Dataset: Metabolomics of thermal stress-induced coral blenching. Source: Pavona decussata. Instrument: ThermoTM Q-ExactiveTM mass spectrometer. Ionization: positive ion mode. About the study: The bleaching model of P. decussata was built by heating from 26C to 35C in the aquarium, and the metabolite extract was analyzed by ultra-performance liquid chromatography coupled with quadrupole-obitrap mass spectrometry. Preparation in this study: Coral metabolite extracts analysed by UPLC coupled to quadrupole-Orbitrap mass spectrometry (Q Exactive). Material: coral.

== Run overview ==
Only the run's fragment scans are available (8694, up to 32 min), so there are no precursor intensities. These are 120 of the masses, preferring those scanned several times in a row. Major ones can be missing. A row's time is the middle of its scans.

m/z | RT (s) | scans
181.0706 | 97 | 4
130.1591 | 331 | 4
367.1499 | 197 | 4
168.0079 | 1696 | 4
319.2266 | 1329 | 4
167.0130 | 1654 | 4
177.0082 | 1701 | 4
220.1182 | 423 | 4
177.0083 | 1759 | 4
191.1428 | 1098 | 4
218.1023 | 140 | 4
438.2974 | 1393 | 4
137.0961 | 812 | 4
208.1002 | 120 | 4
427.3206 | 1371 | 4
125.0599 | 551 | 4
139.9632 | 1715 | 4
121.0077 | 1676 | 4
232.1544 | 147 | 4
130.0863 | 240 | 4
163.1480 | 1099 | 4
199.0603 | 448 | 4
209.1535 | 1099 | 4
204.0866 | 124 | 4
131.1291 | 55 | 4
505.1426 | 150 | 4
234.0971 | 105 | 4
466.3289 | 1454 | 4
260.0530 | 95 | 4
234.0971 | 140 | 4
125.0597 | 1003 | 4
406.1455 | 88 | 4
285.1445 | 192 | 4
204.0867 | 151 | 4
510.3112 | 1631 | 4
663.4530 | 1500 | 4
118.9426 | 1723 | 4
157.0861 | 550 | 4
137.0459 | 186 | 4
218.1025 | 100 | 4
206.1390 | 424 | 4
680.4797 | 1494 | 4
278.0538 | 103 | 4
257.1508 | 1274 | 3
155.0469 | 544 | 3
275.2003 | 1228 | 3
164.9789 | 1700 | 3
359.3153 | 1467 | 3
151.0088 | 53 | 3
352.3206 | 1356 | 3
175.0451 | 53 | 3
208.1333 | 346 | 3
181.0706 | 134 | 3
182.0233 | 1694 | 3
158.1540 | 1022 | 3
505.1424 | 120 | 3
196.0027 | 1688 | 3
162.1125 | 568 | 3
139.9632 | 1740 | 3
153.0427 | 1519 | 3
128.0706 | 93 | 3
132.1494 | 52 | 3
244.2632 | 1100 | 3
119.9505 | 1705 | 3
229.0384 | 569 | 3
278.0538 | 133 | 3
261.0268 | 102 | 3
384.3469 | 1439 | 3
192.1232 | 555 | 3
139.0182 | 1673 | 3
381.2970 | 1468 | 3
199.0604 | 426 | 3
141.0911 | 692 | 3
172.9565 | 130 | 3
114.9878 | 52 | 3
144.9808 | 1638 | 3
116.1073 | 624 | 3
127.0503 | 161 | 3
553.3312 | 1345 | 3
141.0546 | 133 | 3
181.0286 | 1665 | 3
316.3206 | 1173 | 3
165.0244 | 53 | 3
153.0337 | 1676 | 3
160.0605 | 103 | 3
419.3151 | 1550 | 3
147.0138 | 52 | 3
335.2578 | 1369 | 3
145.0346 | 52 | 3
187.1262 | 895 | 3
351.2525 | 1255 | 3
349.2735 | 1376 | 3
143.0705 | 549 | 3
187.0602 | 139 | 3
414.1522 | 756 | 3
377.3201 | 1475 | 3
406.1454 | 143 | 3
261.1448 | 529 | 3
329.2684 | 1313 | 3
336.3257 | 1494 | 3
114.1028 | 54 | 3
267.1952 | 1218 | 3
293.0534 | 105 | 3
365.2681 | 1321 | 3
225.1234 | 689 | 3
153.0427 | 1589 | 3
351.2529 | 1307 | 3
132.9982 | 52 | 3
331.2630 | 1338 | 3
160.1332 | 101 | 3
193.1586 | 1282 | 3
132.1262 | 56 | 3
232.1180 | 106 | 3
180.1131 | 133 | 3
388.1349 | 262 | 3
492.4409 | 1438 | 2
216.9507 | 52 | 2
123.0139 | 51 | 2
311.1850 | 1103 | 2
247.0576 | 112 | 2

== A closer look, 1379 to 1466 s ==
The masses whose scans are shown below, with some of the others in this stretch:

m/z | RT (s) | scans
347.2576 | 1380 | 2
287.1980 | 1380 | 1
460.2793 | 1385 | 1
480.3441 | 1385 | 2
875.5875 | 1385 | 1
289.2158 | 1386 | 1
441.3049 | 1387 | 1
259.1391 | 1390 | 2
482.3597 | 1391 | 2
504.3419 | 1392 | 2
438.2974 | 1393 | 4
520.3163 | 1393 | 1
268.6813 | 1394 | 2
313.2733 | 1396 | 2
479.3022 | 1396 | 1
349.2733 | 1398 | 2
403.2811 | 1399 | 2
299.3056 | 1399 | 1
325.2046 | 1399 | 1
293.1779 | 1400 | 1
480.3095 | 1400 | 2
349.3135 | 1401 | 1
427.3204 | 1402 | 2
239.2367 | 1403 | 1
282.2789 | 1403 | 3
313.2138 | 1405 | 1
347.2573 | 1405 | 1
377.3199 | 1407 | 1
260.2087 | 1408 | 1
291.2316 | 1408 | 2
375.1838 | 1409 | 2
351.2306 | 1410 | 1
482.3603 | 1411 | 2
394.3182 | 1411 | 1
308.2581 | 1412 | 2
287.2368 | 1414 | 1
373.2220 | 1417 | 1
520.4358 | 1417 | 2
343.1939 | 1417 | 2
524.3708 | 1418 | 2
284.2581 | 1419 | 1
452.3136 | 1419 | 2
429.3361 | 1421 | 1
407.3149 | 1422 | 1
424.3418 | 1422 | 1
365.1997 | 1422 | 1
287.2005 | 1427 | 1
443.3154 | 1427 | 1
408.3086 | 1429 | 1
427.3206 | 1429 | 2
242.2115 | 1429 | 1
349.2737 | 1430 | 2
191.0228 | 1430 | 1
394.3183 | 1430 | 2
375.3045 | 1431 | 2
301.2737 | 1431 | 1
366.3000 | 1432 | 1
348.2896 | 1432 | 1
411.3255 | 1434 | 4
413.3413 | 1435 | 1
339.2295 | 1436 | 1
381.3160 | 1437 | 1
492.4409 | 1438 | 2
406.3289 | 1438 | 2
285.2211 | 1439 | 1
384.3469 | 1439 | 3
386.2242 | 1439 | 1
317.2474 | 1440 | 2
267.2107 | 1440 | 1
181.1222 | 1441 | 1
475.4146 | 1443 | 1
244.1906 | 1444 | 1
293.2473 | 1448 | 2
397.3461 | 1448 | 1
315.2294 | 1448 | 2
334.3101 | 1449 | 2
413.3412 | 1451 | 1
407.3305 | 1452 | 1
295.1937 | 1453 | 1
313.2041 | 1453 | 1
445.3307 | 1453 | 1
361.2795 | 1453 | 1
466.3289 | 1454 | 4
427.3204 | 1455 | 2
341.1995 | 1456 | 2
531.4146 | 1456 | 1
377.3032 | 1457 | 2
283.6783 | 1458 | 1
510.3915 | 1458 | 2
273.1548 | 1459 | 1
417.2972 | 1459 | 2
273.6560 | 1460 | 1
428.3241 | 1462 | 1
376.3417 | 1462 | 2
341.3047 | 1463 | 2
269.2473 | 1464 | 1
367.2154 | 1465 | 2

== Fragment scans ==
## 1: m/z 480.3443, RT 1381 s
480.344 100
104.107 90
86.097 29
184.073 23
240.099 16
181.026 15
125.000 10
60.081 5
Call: Composition C24H51NO6P+; not identified further. Likely class: Glycerophospholipids.
Fragment ions:
  m/z 60.081 C3H10N+
  m/z 86.097 C5H12N+
  m/z 104.107 C5H14NO+
  m/z 125.000 C2H6O4P+
  m/z 181.026 C5H10O5P+
  m/z 184.073 C5H15NO4P+
  m/z 240.099 C8H19NO5P+
  m/z 480.344 C24H51NO6P+ (precursor)

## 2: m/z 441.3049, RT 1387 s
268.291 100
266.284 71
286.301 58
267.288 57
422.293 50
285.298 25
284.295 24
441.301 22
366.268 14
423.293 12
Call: Not annotated.

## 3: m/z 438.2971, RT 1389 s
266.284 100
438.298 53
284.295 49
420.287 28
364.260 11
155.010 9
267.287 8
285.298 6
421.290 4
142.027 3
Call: [M+H]+ of LPE O-16:1, C21H44NO6P; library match, given at the level the spectrum supports. The chain is known only by its carbons and double bonds. Class: ether lysophosphatidylethanolamine.
Fragment ions:
  m/z 142.027 C2H9NO4P+
  m/z 155.010 C3H8O5P+
  m/z 266.284 C18H36N+ (C3H9O6P lost)
  m/z 284.295 C18H38NO+ (C3H7O5P lost)
  m/z 420.287 C21H43NO5P+ (H2O lost)
  m/z 438.298 C21H45NO6P+ (precursor)

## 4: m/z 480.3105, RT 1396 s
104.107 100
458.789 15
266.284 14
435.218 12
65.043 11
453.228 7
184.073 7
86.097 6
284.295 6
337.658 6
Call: Ion formula probably C23H47NO7P+. This scan alone may not settle the call.
Fragment ions:
  m/z 86.097 C5H12N+
  m/z 104.107 C5H14NO+
  m/z 184.073 C5H15NO4P+
  m/z 266.284 C18H36N+
  m/z 284.295 C18H38NO+ (C5H9O6P lost)

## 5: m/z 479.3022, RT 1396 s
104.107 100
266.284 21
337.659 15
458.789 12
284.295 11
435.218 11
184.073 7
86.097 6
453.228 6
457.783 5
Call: Small ions: 104.107 C5H14NO+, 86.097 C5H12N+.

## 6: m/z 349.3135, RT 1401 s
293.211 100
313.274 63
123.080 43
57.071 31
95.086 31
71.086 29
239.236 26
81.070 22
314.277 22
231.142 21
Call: Small ions: 123.080 C8H11O+, 95.086 C7H11+, 81.070 C6H9+, 71.086 C5H11+, 57.071 C4H9+.

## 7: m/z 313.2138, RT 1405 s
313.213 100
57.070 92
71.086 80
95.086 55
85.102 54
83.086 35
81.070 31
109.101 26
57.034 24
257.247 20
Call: Composition C19H30NaO2+; not identified further. Another ion of the same compound would help confirm this.
Fragment ions:
  m/z 57.034 C3H5O+
  m/z 57.070 C4H9+
  m/z 71.086 C5H11+
  m/z 81.070 C6H9+
  m/z 83.086 C6H11+
  m/z 85.102 C6H13+
  m/z 95.086 C7H11+
  m/z 109.101 C8H13+
  m/z 313.213 C19H30NaO2+ (precursor)

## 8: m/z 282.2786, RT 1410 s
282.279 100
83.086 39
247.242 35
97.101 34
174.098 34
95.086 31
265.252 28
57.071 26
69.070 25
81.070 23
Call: Level 3: C18H35NO | [M+H]+ | FA 18:1 amide or isomer. Class: fatty acid amide.
Fragment ions:
  m/z 57.071 C4H9+
  m/z 69.070 C5H9+
  m/z 81.070 C6H9+
  m/z 83.086 C6H11+ (C12H25NO lost)
  m/z 95.086 C7H11+ (C11H25NO lost)
  m/z 97.101 C7H13+ (C11H23NO lost)
  m/z 247.242 C18H31+ (H2O + NH3 lost)
  m/z 282.279 C18H36NO+ (precursor)

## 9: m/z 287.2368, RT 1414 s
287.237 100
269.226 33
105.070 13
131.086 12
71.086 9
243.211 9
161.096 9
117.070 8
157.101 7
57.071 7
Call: Composition C20H31O+; not identified further. Likely class: Fatty Acyls.
Fragment ions:
  m/z 57.071 C4H9+
  m/z 71.086 C5H11+
  m/z 105.070 C8H9+ (C12H22O lost)
  m/z 117.070 C9H9+ (C11H22O lost)
  m/z 131.086 C10H11+ (C10H20O lost)
  m/z 157.101 C12H13+ (C8H18O lost)
  m/z 161.096 C11H13O+ (C9H18 lost)
  m/z 243.211 C18H27+ (C2H4O lost)
  m/z 269.226 C20H29+ (H2O lost)
  m/z 287.237 C20H31O+ (precursor)

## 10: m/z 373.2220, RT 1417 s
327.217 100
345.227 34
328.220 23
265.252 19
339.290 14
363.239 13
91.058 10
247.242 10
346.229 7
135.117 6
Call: Ion formula probably C19H33O7+.
Fragment ions:
  m/z 135.117 C10H15+
  m/z 327.217 C18H31O5+ (CH2O2 lost)
  m/z 345.227 C18H33O6+ (CO lost)

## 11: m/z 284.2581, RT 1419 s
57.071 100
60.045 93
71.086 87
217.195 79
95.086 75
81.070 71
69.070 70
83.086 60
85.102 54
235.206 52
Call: Composition C17H34NO2+; not identified further.
Fragment ions:
  m/z 57.071 C4H9+
  m/z 60.045 C2H6NO+
  m/z 69.070 C5H9+
  m/z 71.086 C5H11+
  m/z 81.070 C6H9+
  m/z 83.086 C6H11+
  m/z 85.102 C6H13+ (C11H21NO2 lost)
  m/z 95.086 C7H11+ (C10H23NO2 lost)
  m/z 217.195 C16H25+
  m/z 235.206 C16H27O+

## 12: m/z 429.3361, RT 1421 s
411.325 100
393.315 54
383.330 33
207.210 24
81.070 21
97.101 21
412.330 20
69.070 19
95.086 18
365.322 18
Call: Composition C28H45O3+; not identified further.
Fragment ions:
  m/z 69.070 C5H9+
  m/z 81.070 C6H9+
  m/z 95.086 C7H11+
  m/z 97.101 C7H13+
  m/z 365.322 C27H41+ (CH2O2 + H2O lost)
  m/z 383.330 C27H43O+ (CH2O2 lost)
  m/z 393.315 C28H41O+ (2 H2O lost)
  m/z 411.325 C28H43O2+ (H2O lost)

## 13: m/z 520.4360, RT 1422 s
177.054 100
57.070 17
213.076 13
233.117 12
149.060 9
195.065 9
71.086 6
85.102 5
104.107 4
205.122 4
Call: Ion C32H58NO4+, likely [M+NH4]+ of C32H54O4; structure open.
Fragment ions:
  m/z 57.070 C4H9+
  m/z 71.086 C5H11+
  m/z 85.102 C6H13+
  m/z 149.060 C9H9O2+
  m/z 177.054 C10H9O3+
  m/z 195.065 C10H11O4+
  m/z 205.122 C13H17O2+
  m/z 233.117 C14H17O3+

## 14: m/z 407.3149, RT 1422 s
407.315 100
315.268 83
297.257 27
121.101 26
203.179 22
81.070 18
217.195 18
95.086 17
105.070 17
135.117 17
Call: Composition C25H43O4+; not identified further.
Fragment ions:
  m/z 81.070 C6H9+
  m/z 95.086 C7H11+
  m/z 105.070 C8H9+
  m/z 121.101 C9H13+
  m/z 135.117 C10H15+
  m/z 203.179 C15H23+
  m/z 217.195 C16H25+ (C9H18O4 lost)
  m/z 297.257 C22H33+
  m/z 315.268 C22H35O+ (C3H8O3 lost)
  m/z 407.315 C25H43O4+ (precursor)

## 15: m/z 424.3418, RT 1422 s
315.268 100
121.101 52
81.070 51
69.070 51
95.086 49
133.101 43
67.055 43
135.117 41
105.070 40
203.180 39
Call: Ion C25H46NO4+, likely [M+NH4]+ of C25H42O4; structure open.
Fragment ions:
  m/z 67.055 C5H7+
  m/z 69.070 C5H9+
  m/z 81.070 C6H9+
  m/z 95.086 C7H11+
  m/z 105.070 C8H9+
  m/z 121.101 C9H13+
  m/z 133.101 C10H13+
  m/z 135.117 C10H15+
  m/z 203.180 C15H23+
  m/z 315.268 C22H35O+

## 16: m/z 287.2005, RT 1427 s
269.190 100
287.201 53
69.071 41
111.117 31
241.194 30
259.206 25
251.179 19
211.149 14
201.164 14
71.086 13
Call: Composition C19H27O2+; not identified further.
Fragment ions:
  m/z 69.071 C5H9+
  m/z 71.086 C5H11+
  m/z 111.117 C8H15+ (C11H12O2 lost)
  m/z 201.164 C15H21+ (C4H6O2 lost)
  m/z 211.149 C16H19+ (C3H8O2 lost)
  m/z 251.179 C19H23+ (2 H2O lost)
  m/z 259.206 C18H27O+ (CO lost)
  m/z 269.190 C19H25O+ (H2O lost)
  m/z 287.201 C19H27O2+ (precursor)

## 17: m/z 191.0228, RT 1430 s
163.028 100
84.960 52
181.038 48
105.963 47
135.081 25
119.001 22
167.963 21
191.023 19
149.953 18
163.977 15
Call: Reads as calcium adduct ion (CaC5H11O5+).

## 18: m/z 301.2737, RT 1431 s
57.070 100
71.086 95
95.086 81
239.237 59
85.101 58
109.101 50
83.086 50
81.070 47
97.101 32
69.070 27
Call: Ion C18H37O3+, likely [M+H]+ of C18H36O3; structure open.
Possible structures for C18H36O3 [M+H]+ (probability):
  0.50 2-Hydroxyethyl palmitate, CCCCCCCCCCCCCCCC(=O)OCCO
  0.04 2-hydroxypropyl pentadecanoate, CCCCCCCCCCCCCCC(=O)OCC(C)O
  0.46 something else
Fragment ions:
  m/z 57.070 C4H9+
  m/z 69.070 C5H9+
  m/z 71.086 C5H11+
  m/z 81.070 C6H9+
  m/z 83.086 C6H11+
  m/z 85.101 C6H13+
  m/z 95.086 C7H11+
  m/z 97.101 C7H13+
  m/z 109.101 C8H13+
  m/z 239.237 C16H31O+ (C2H6O2 lost)

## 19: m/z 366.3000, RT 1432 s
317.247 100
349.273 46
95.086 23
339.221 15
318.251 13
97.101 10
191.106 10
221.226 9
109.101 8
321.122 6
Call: Ion C22H40NO3+, likely [M+NH4]+ of C22H36O3; structure open.
Fragment ions:
  m/z 95.086 C7H11+
  m/z 97.101 C7H13+
  m/z 109.101 C8H13+
  m/z 191.106 C12H15O2+
  m/z 221.226 C16H29+ (C6H11NO3 lost)
  m/z 317.247 C21H33O2+
  m/z 349.273 C22H37O3+ (NH3 lost)

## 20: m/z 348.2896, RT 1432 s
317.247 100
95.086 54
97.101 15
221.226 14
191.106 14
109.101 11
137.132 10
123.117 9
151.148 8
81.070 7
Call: Composition C22H38NO2+; not identified further.
Fragment ions:
  m/z 81.070 C6H9+
  m/z 95.086 C7H11+
  m/z 97.101 C7H13+
  m/z 109.101 C8H13+
  m/z 123.117 C9H15+
  m/z 137.132 C10H17+
  m/z 151.148 C11H19+ (C11H19NO2 lost)
  m/z 191.106 C12H15O2+ (C10H23N lost)
  m/z 221.226 C16H29+ (C6H9NO2 lost)
  m/z 317.247 C21H33O2+ (CH5N lost)

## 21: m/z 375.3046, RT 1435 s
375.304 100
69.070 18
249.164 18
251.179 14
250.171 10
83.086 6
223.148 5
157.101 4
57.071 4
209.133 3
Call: Composition C28H39+; not identified further.
Fragment ions:
  m/z 57.071 C4H9+
  m/z 69.070 C5H9+
  m/z 83.086 C6H11+
  m/z 157.101 C12H13+
  m/z 209.133 C16H17+ (C12H22 lost)
  m/z 223.148 C17H19+ (C11H20 lost)
  m/z 249.164 C19H21+ (C9H18 lost)
  m/z 251.179 C19H23+ (C9H16 lost)
  m/z 375.304 C28H39+ (precursor)

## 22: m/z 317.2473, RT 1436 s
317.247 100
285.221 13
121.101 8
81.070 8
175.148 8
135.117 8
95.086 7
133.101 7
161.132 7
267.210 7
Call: Composition C21H33O2+; not identified further.
Fragment ions:
  m/z 81.070 C6H9+
  m/z 95.086 C7H11+
  m/z 121.101 C9H13+ (C12H20O2 lost)
  m/z 133.101 C10H13+ (C11H20O2 lost)
  m/z 135.117 C10H15+ (C11H18O2 lost)
  m/z 161.132 C12H17+ (C9H16O2 lost)
  m/z 175.148 C13H19+ (C8H14O2 lost)
  m/z 267.210 C20H27+
  m/z 285.221 C20H29O+ (CH4O lost)
  m/z 317.247 C21H33O2+ (precursor)

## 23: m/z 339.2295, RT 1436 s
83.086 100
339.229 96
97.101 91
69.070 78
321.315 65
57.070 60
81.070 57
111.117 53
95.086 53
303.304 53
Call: Composition C21H32NaO2+; not identified further. Another ion of the same compound would help confirm this.
Fragment ions:
  m/z 57.070 C4H9+
  m/z 69.070 C5H9+
  m/z 81.070 C6H9+
  m/z 83.086 C6H11+
  m/z 95.086 C7H11+
  m/z 97.101 C7H13+
  m/z 111.117 C8H15+
  m/z 339.229 C21H32NaO2+ (precursor)

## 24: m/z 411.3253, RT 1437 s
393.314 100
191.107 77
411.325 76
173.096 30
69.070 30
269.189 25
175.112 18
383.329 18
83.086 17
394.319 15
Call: Composition C28H43O2+; not identified further. Likely class: Steroids and steroid derivatives.
Possible structures (probability):
  0.09 3beta,5alpha-dihydroxyergosta-7,22-dien-6-one, CC(C)C(C)C=CC(C)C1CCC2C3=CC(=O)C4(O)CC(O)CCC4(C)C3CCC21C as [M+H-H2O]+
  0.03 CC(C)C(C)C=CC(C)C1CCC2C3=C(CCC21C)C1(C)CCCCC12OC2C3=O as [M+H]+ (in silico)
  0.88 something else
Fragment ions:
  m/z 69.070 C5H9+
  m/z 83.086 C6H11+
  m/z 173.096 C12H13O+
  m/z 175.112 C12H15O+
  m/z 191.107 C12H15O2+
  m/z 269.189 C19H25O+ (C9H18O lost)
  m/z 411.325 C28H43O2+ (precursor)

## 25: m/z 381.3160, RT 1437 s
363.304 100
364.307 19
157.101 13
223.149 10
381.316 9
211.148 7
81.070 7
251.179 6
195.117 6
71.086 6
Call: Composition C27H41O+; not identified further.
Fragment ions:
  m/z 71.086 C5H11+
  m/z 81.070 C6H9+
  m/z 157.101 C12H13+
  m/z 195.117 C15H15+ (C12H26O lost)
  m/z 211.148 C16H19+ (C11H22O lost)
  m/z 223.149 C17H19+ (C10H22O lost)
  m/z 363.304 C27H39+ (H2O lost)
  m/z 381.316 C27H41O+ (precursor)

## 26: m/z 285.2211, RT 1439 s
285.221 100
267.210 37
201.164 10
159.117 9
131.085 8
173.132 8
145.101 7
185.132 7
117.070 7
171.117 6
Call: Composition C20H29O+; not identified further.
Fragment ions:
  m/z 117.070 C9H9+ (C11H20O lost)
  m/z 131.085 C10H11+ (C10H18O lost)
  m/z 145.101 C11H13+ (C9H16O lost)
  m/z 159.117 C12H15+ (C8H14O lost)
  m/z 171.117 C13H15+ (C7H14O lost)
  m/z 173.132 C13H17+ (C7H12O lost)
  m/z 185.132 C14H17+ (C6H12O lost)
  m/z 201.164 C15H21+ (C5H8O lost)
  m/z 267.210 C20H27+ (H2O lost)
  m/z 285.221 C20H29O+ (precursor)

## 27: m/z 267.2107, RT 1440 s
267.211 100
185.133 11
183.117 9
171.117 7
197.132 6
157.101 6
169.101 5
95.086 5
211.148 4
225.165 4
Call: Composition C20H27+; not identified further.
Fragment ions:
  m/z 95.086 C7H11+ (C13H16 lost)
  m/z 157.101 C12H13+ (C8H14 lost)
  m/z 169.101 C13H13+ (C7H14 lost)
  m/z 171.117 C13H15+ (C7H12 lost)
  m/z 183.117 C14H15+ (C6H12 lost)
  m/z 185.133 C14H17+ (C6H10 lost)
  m/z 197.132 C15H17+ (C5H10 lost)
  m/z 211.148 C16H19+ (C4H8 lost)
  m/z 225.165 C17H21+ (C3H6 lost)
  m/z 267.211 C20H27+ (precursor)

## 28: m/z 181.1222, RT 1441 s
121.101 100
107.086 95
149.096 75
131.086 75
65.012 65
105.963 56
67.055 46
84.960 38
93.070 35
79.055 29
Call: Ion C11H17O2+, likely [M+H]+ of C11H16O2; structure open.
Fragment ions:
  m/z 67.055 C5H7+ (C6H10O2 lost)
  m/z 79.055 C6H7+ (C5H10O2 lost)
  m/z 93.070 C7H9+ (C4H8O2 lost)
  m/z 107.086 C8H11+ (C3H6O2 lost)
  m/z 121.101 C9H13+ (C2H4O2 lost)
  m/z 131.086 C10H11+
  m/z 149.096 C10H13O+ (CH4O lost)

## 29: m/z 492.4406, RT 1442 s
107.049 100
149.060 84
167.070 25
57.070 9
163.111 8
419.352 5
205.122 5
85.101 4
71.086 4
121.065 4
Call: Tentatively octadecyl 3-(3-tert-butyl-4-hydroxyphenyl)propanoate, CCCCCCCCCCCCCCCCCCOC(=O)CCc1ccc(O)c(C(C)(C)C)c1 or a related isomer (C31H54O3, [M+NH4]+). Likely class: Fatty Acyls.
Possible structures for C31H54O3 [M+NH4]+ (probability):
  0.41 octadecyl 3-(3-tert-butyl-4-hydroxyphenyl)propanoate, CCCCCCCCCCCCCCCCCCOC(=O)CCc1ccc(O)c(C(C)(C)C)c1
  0.04 tetradecyl 3-(3,5-ditert-butyl-4-hydroxyphenyl)propanoate, CCCCCCCCCCCCCCOC(=O)CCc1cc(C(C)(C)C)c(O)c(C(C)(C)C)c1
  0.55 something else
Fragment ions:
  m/z 57.070 C4H9+
  m/z 71.086 C5H11+
  m/z 85.101 C6H13+
  m/z 107.049 C7H7O+
  m/z 149.060 C9H9O2+
  m/z 163.111 C11H15O+
  m/z 167.070 C9H11O3+
  m/z 205.122 C13H17O2+
  m/z 419.352 C27H47O3+ (C4H11N lost)

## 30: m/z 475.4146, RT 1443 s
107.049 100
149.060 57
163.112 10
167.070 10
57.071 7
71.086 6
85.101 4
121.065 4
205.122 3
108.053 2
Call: Tentatively octadecyl 3-(3-tert-butyl-4-hydroxyphenyl)propanoate, CCCCCCCCCCCCCCCCCCOC(=O)CCc1ccc(O)c(C(C)(C)C)c1 or a related isomer (C31H54O3, [M+H]+). Likely class: Fatty Acyls.
Possible structures for C31H54O3 [M+H]+ (probability):
  0.42 octadecyl 3-(3-tert-butyl-4-hydroxyphenyl)propanoate, CCCCCCCCCCCCCCCCCCOC(=O)CCc1ccc(O)c(C(C)(C)C)c1
  0.04 tetradecyl 3-(3,5-ditert-butyl-4-hydroxyphenyl)propanoate, CCCCCCCCCCCCCCOC(=O)CCc1cc(C(C)(C)C)c(O)c(C(C)(C)C)c1
  0.54 something else
Fragment ions:
  m/z 57.071 C4H9+
  m/z 71.086 C5H11+
  m/z 85.101 C6H13+
  m/z 107.049 C7H7O+
  m/z 121.065 C8H9O+
  m/z 149.060 C9H9O2+
  m/z 163.112 C11H15O+
  m/z 167.070 C9H11O3+

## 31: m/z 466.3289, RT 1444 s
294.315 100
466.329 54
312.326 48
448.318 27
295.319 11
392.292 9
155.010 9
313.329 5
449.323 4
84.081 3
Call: Composition C23H49NO6P+; not identified further. Likely class: Glycerophospholipids.
Fragment ions:
  m/z 155.010 C3H8O5P+
  m/z 294.315 C20H40N+ (C3H9O6P lost)
  m/z 312.326 C20H42NO+ (C3H7O5P lost)
  m/z 392.292 C20H43NO4P+ (C3H6O2 lost)
  m/z 448.318 C23H47NO5P+ (H2O lost)
  m/z 466.329 C23H49NO6P+ (precursor)

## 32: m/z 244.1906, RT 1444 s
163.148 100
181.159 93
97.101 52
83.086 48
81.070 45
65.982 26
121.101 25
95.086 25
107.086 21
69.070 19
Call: Ion C13H26NO3+, likely [M+H]+ of C13H25NO3; structure open. Likely class: Fatty Acyls.
Possible structures for C13H25NO3 [M+H]+ (probability):
  0.13 13-amino-13-oxotridecanoic acid, NC(=O)CCCCCCCCCCCC(=O)O (in silico)
  0.87 something else
Fragment ions:
  m/z 69.070 C5H9+ (C8H17NO3 lost)
  m/z 81.070 C6H9+ (C7H17NO3 lost)
  m/z 83.086 C6H11+ (C7H15NO3 lost)
  m/z 95.086 C7H11+ (C6H15NO3 lost)
  m/z 97.101 C7H13+ (C6H13NO3 lost)
  m/z 107.086 C8H11+
  m/z 121.101 C9H13+
  m/z 163.148 C12H19+
  m/z 181.159 C12H21O+ (CH5NO2 lost)

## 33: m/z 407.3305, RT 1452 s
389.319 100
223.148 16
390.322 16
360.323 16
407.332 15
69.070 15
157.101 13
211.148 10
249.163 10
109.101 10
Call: Ion formula probably C29H43O+.

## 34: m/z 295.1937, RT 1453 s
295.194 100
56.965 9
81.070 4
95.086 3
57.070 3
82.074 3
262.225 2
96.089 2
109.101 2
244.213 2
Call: Small ions: 109.101 C8H13+, 95.086 C7H11+, 81.070 C6H9+, 57.070 C4H9+.

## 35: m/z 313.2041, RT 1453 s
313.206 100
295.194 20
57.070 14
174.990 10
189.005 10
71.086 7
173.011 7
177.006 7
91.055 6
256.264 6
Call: Neutral losses: H2O to 295.194. Small ions: 91.055 C7H7+, 71.086 C5H11+, 57.070 C4H9+.

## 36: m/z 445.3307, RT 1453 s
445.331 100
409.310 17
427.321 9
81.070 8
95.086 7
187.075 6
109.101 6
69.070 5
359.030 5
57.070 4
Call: Ion C28H45O4+, likely [M+H]+ of C28H44O4; structure open. Likely class: Steroids and steroid derivatives.
Fragment ions:
  m/z 57.070 C4H9+
  m/z 69.070 C5H9+
  m/z 81.070 C6H9+
  m/z 95.086 C7H11+
  m/z 109.101 C8H13+
  m/z 187.075 C12H11O2+
  m/z 409.310 C28H41O2+ (2 H2O lost)
  m/z 427.321 C28H43O3+ (H2O lost)
  m/z 445.331 C28H45O4+ (precursor)

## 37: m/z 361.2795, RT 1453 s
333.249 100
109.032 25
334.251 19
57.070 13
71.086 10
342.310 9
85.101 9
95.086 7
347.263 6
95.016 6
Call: Neutral losses: C2H4 to 333.249. Small ions: 95.086 C7H11+, 85.101 C6H13+, 71.086 C5H11+, 57.070 C4H9+.

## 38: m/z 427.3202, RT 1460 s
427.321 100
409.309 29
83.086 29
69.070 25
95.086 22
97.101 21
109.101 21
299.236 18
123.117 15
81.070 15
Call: Comes out with scan 36, and the two masses fit one molecule, C28H44O4, as [M+H]+ there and [M+H-H2O]+ here. Going by this scan only: Small ions: 123.117 C9H15+, 109.101 C8H13+, 97.101 C7H13+, 95.086 C7H11+, 83.086 C6H11+, 81.070 C6H9+, 69.070 C5H9+.

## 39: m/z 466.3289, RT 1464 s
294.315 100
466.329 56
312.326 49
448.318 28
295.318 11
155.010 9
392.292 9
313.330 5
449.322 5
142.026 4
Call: Ion C23H49NO6P+, likely [M+H]+ of C23H48NO6P; structure open. Likely class: Glycerophospholipids.
Possible structures for C23H48NO6P [M+H]+ (probability):
  0.09 CCCCCCCCC=CCCCCCCCCNCCOP(=O)(O)OCC(O)CO (in silico)
  0.91 something else
Fragment ions:
  m/z 155.010 C3H8O5P+
  m/z 294.315 C20H40N+ (C3H9O6P lost)
  m/z 312.326 C20H42NO+ (C3H7O5P lost)
  m/z 392.292 C20H43NO4P+ (C3H6O2 lost)
  m/z 448.318 C23H47NO5P+ (H2O lost)
  m/z 466.329 C23H49NO6P+ (precursor)

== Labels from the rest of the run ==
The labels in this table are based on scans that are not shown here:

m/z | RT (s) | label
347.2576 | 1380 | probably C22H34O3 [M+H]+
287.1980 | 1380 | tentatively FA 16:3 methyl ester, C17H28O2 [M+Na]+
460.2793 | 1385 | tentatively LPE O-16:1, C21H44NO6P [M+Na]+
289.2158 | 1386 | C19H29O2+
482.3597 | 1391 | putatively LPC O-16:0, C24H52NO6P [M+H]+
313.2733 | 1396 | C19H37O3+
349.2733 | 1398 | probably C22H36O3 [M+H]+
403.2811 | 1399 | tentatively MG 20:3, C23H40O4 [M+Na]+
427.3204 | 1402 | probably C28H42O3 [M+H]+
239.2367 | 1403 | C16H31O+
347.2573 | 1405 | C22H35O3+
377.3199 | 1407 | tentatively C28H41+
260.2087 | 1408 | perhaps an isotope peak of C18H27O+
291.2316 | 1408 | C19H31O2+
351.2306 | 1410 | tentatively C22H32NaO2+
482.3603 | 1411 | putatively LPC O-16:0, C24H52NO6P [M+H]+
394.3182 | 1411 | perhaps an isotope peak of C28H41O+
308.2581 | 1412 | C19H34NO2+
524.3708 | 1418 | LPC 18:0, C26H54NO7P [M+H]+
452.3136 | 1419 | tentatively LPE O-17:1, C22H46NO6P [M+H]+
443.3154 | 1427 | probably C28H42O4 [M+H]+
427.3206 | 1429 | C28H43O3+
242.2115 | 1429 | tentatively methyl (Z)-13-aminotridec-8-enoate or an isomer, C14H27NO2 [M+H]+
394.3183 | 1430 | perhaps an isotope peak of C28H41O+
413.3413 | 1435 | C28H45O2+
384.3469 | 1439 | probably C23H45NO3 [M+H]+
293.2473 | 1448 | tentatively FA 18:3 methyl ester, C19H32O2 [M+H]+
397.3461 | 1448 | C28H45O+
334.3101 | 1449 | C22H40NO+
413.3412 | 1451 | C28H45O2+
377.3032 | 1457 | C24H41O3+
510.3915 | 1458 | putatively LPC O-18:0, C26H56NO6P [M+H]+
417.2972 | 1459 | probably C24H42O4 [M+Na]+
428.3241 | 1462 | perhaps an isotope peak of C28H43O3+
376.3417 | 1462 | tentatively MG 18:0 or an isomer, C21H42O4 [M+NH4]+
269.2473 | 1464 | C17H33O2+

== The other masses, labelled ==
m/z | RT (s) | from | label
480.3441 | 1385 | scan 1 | C24H51NO6P+
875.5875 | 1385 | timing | probably [2M+H]+ of the molecule that gives 460.2793 (tentatively LPE O-16:1)
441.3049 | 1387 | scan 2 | unknown
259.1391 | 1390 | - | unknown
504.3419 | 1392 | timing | probably [M+Na]+ of the molecule that gives 482.3597 (putatively LPC O-16:0)
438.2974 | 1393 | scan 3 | putatively LPE O-16:1, C21H44NO6P [M+H]+
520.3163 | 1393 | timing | probably [M+K]+ of the molecule that gives 482.3597 (putatively LPC O-16:0)
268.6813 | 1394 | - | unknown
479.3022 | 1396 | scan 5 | unknown
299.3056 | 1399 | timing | probably [M+NH4]+ of the molecule that gives 282.2789 (tentatively FA 18:1 amide or an isomer), usually a lab contaminant
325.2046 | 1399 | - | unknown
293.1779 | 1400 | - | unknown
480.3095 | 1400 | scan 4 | tentatively C23H47NO7P+
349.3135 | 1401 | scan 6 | unknown
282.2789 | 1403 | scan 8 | tentatively FA 18:1 amide or an isomer, C18H35NO [M+H]+, usually a lab contaminant
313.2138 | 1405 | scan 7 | probably C19H30NaO2+
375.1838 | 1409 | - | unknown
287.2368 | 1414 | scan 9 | C20H31O+
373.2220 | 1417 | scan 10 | tentatively C19H33O7+
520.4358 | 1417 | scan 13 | probably C32H54O4 [M+NH4]+
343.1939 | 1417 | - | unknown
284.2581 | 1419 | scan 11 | C17H34NO2+
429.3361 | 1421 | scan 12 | C28H45O3+
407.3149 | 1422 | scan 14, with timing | probably [M+H]+ of the molecule that gives 424.3418 (C25H42O4)
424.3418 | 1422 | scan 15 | probably C25H42O4 [M+NH4]+
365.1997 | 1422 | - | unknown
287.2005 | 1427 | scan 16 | C19H27O2+
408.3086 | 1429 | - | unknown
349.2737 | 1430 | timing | probably [M+H]+ of the molecule that gives 366.3000 (C22H36O3)
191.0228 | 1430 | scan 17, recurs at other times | probably a calcium adduct ion (perhaps background, or a peak's tail)
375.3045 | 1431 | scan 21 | C28H39+
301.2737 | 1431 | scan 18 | probably C18H36O3 [M+H]+
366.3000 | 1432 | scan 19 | probably C22H36O3 [M+NH4]+
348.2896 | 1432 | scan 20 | C22H38NO2+
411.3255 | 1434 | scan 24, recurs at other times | C28H43O2+ (perhaps background, or a peak's tail)
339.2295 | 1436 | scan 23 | probably C21H32NaO2+
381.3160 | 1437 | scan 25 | C27H41O+
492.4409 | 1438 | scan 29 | tentatively octadecyl 3-(3-tert-butyl-4-hydroxyphenyl)propanoate or an isomer, C31H54O3 [M+NH4]+, usually a lab contaminant
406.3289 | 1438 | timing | probably [M+Na]+ of the molecule that gives 384.3469 (C23H45NO3)
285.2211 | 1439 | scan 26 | C20H29O+
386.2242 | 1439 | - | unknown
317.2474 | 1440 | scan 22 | C21H33O2+
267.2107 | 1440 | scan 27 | C20H27+
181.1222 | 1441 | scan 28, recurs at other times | probably C11H16O2 [M+H]+ (perhaps background, or a peak's tail)
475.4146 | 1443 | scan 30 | tentatively octadecyl 3-(3-tert-butyl-4-hydroxyphenyl)propanoate or an isomer, C31H54O3 [M+H]+, usually a lab contaminant
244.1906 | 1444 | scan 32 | probably C13H25NO3 [M+H]+
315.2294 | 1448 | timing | probably [M+Na]+ of the molecule that gives 293.2473 (tentatively FA 18:3 methyl ester)
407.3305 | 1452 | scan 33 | tentatively C29H43O+
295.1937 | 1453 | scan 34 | unknown
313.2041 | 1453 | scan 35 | unknown
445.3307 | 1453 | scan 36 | probably C28H44O4 [M+H]+
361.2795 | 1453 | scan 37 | unknown
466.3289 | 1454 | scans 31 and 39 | probably C23H48NO6P [M+H]+
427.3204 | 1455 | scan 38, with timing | probably [M+H-H2O]+ of the molecule that gives 445.3307 (C28H44O4)
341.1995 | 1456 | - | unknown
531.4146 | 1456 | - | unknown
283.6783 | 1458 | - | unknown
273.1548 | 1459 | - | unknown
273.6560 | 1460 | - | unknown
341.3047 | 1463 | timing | probably [M+H-H2O]+ of the molecule that gives 376.3417 (tentatively MG 18:0 or an isomer)
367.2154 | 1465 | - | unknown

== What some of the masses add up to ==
- At 1385 s, 2 masses probably come from one molecule, tentatively LPE O-16:1 (C21H44NO6P): 460.2793 [M+Na]+ and 875.5875 [2M+H]+.
- At 1391 s, 3 masses probably come from one molecule, putatively LPC O-16:0 (C24H52NO6P): 482.3597 [M+H]+, 504.3419 [M+Na]+ and 520.3163 [M+K]+.
- At 1403 s, 2 masses probably come from one molecule, tentatively FA 18:1 amide or an isomer (C18H35NO), usually a lab contaminant: 282.2789 [M+H]+ and 299.3056 [M+NH4]+.
- At 1422 s, 2 masses probably come from one molecule, C25H42O4: 424.3418 [M+NH4]+ and 407.3149 [M+H]+.
- At 1432 s, 2 masses probably come from one molecule, C22H36O3: 366.3000 [M+NH4]+ and 349.2737 [M+H]+.
- At 1439 s, 2 masses probably come from one molecule, C23H45NO3: 384.3469 [M+H]+ and 406.3289 [M+Na]+.
- At 1448 s, 2 masses probably come from one molecule, tentatively FA 18:3 methyl ester (C19H32O2): 293.2473 [M+H]+ and 315.2294 [M+Na]+.
- At 1453 s, 2 masses probably come from one molecule, C28H44O4: 445.3307 [M+H]+ and 427.3204 [M+H-H2O]+.
- At 1462 s, 2 masses probably come from one molecule, tentatively MG 18:0 or an isomer (C21H42O4): 376.3417 [M+NH4]+ and 341.3047 [M+H-H2O]+.